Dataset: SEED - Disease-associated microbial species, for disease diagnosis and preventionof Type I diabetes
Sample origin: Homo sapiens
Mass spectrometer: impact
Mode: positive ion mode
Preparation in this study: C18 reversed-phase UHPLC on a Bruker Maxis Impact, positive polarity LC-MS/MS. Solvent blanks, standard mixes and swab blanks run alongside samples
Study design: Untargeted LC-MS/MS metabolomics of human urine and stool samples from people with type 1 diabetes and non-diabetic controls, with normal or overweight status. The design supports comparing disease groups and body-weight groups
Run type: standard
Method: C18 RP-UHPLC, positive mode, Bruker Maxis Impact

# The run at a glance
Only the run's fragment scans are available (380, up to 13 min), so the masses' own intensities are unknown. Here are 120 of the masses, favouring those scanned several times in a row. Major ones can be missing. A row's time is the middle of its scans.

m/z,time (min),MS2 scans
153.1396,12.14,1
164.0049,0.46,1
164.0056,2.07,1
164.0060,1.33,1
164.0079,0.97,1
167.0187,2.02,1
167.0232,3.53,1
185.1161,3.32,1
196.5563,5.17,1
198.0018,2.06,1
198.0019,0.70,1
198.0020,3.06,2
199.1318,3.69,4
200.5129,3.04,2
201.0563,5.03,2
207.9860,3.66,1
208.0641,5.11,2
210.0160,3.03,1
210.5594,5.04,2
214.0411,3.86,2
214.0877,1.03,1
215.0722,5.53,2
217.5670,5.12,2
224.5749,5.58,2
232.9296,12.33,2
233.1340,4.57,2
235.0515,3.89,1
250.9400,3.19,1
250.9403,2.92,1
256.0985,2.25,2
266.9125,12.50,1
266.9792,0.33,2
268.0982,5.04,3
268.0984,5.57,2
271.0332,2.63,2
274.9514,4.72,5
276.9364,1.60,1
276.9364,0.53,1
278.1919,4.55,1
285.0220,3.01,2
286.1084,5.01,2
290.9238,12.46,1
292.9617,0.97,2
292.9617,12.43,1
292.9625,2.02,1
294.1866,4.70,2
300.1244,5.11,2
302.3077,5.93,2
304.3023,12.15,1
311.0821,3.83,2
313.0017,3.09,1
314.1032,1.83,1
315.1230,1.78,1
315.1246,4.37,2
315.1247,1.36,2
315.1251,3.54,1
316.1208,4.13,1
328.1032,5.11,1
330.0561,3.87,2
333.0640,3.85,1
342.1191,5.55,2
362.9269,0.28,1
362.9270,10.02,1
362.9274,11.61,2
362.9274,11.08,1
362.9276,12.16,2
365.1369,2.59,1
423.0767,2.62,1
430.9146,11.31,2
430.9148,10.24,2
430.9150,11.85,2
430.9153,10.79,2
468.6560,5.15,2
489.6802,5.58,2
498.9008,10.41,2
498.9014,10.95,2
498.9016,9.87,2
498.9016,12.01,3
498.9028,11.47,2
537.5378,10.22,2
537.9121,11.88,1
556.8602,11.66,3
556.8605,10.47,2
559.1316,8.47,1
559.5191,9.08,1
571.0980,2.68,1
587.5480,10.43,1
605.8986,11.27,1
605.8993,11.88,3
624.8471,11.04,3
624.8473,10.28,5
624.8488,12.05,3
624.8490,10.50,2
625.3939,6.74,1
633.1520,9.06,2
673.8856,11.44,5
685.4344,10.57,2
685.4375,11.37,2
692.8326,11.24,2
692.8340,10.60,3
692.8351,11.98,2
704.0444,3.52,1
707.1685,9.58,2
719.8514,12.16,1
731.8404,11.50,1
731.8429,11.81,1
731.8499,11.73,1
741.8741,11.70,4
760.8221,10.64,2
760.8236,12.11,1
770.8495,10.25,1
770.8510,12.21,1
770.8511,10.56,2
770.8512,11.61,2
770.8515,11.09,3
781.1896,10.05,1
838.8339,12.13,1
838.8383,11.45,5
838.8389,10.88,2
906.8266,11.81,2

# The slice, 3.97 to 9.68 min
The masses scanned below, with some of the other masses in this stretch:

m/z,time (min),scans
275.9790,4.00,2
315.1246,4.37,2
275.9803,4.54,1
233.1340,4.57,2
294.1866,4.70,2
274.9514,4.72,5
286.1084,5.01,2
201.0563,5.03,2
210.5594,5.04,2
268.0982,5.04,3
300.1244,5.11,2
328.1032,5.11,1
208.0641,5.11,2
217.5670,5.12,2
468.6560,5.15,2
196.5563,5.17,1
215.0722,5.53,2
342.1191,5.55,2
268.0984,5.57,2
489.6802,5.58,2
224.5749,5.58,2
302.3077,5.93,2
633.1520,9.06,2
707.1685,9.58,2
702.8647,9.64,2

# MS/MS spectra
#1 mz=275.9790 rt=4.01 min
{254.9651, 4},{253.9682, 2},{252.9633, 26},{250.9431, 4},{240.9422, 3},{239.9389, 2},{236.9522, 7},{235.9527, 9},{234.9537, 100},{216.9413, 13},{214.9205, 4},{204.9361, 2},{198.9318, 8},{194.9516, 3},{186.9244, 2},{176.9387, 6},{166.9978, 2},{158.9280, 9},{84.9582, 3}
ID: Reads as inorganic or metal-containing ion. (p = 0.80)

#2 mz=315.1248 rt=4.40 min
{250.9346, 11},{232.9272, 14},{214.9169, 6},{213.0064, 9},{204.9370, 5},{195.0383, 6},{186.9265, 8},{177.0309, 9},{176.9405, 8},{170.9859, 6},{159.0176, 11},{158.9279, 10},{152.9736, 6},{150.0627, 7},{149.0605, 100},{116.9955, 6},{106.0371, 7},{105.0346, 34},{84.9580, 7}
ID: [M+H]+ of C18H18O5; best candidate, uncertain: Diethylene glycol dibenzoate, O=C(OCCOCCOC(=O)c1ccccc1)c1ccccc1. This scan alone may not settle the call. (p = 0.64).
Fragment ions:
105.0346 C7H5O+
149.0605 C9H9O2+
Chance of each structure for C18H18O5 [M+H]+:
Diethylene glycol dibenzoate, O=C(OCCOCCOC(=O)c1ccccc1)c1ccccc1, p=0.64
none of these, p=0.36

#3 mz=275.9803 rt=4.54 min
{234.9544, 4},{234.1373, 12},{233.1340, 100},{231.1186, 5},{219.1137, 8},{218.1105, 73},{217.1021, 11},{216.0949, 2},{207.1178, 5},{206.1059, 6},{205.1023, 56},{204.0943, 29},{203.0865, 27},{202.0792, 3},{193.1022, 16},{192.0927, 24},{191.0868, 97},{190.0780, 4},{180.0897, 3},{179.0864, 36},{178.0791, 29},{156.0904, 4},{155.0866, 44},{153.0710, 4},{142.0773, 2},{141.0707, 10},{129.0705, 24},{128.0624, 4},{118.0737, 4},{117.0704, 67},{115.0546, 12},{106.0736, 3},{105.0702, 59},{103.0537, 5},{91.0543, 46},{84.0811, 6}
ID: Reads as inorganic or metal-containing ion. This scan alone may not settle the call. (p = 0.61)

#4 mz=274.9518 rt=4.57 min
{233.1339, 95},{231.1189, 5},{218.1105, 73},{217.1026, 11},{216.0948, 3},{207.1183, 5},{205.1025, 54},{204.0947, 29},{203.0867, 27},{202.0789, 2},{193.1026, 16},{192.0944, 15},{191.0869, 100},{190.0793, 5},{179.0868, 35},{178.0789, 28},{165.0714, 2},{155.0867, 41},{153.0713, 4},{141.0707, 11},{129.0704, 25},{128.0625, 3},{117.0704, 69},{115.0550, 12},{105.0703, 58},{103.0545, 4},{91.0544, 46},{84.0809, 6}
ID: Reads as inorganic or metal-containing ion. This scan alone may not settle the call. (p = 0.62)

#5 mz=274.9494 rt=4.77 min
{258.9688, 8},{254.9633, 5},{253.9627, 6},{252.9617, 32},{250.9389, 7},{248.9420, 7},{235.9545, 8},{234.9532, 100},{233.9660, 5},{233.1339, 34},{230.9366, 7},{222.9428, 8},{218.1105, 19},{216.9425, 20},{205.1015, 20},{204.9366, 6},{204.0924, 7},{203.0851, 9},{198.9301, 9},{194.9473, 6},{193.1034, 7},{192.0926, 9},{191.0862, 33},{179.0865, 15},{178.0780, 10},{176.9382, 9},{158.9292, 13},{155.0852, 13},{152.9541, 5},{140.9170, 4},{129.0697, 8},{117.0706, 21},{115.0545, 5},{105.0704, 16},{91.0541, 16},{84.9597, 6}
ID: Reads as inorganic or metal-containing ion. This scan alone may not settle the call. (p = 0.73)

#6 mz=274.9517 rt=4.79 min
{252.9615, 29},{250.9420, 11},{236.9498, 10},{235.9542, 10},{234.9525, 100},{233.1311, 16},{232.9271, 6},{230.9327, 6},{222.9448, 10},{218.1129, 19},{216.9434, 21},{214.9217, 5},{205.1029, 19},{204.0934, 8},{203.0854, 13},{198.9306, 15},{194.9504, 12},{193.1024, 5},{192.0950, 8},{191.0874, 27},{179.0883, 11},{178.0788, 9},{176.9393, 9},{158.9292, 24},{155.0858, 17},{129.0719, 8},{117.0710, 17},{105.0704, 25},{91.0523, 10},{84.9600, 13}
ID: Reads as inorganic or metal-containing ion. This scan alone may not settle the call. (p = 0.67)

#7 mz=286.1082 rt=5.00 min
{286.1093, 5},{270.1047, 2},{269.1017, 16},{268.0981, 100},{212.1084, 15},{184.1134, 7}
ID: Likely Coumarin 343, O=C(O)c1cc2cc3c4c(c2oc1=O)CCCN4CCC3 (C16H15NO4, [M+H]+). (p = 0.82). Class: Coumarins and derivatives.
Fragment ions:
184.1134 C13H14N+
212.1084 C14H14NO+
268.0981 C16H14NO3+
286.1093 precursor
Chance of each structure for C16H15NO4 [M+H]+:
Coumarin 343, O=C(O)c1cc2cc3c4c(c2oc1=O)CCCN4CCC3, p=0.82
none of these, p=0.18

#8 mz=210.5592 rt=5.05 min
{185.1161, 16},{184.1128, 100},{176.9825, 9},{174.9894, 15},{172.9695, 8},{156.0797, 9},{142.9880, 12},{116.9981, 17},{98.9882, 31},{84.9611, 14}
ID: Reads as inorganic or metal-containing ion. This scan alone may not settle the call. (p = 0.78)

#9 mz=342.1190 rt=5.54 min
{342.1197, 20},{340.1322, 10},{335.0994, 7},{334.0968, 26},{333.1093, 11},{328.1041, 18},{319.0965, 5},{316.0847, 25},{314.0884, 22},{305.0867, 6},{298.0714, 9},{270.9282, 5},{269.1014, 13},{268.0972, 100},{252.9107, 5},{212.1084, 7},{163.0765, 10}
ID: Formula candidates: C15H20NO8+ 0.27. Precursor loses C2H4 to 314.0884.

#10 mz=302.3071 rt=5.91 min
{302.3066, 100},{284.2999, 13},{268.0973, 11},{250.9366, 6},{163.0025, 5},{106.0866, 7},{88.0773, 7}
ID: Ion C18H40NO2+, likely [M+H]+ of C18H39NO2; structure open.

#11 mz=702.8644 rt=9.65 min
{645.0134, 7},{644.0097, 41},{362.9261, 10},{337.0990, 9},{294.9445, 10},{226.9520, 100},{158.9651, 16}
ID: Reads as salt cluster ion. This scan alone may not settle the call. (p = 0.63)

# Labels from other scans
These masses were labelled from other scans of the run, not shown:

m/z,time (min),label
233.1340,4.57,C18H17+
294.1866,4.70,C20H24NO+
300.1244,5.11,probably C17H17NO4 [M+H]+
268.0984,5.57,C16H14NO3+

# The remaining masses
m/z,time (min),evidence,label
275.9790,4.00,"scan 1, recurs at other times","probably an inorganic or metal-containing ion (perhaps background, or a peak's tail)"
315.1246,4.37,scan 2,"tentatively Diethylene glycol dibenzoate, C18H18O5 [M+H]+, usually a lab contaminant"
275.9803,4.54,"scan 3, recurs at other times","probably an inorganic or metal-containing ion (perhaps background, or a peak's tail)"
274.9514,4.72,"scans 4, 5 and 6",probably an inorganic or metal-containing ion
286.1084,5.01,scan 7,"likely Coumarin 343, C16H15NO4 [M+H]+, usually a lab contaminant"
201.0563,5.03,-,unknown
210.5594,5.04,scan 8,probably an inorganic or metal-containing ion
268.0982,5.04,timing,"probably [M+H-H2O]+ of the molecule that gives 286.1084 (likely Coumarin 343), usually a lab contaminant"
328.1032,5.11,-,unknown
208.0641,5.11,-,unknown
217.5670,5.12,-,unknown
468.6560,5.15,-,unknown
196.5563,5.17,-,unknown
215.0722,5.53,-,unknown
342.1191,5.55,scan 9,unknown
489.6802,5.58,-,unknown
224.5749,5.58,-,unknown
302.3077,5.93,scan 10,probably C18H39NO2 [M+H]+
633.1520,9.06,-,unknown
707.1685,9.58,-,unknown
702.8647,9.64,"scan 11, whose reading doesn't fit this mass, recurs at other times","unknown (perhaps background, or a peak's tail)"

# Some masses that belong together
- At 5.01 min, 2 masses probably come from one molecule, likely Coumarin 343 (C16H15NO4), usually a lab contaminant: 286.1084 [M+H]+ and 268.0982 [M+H-H2O]+.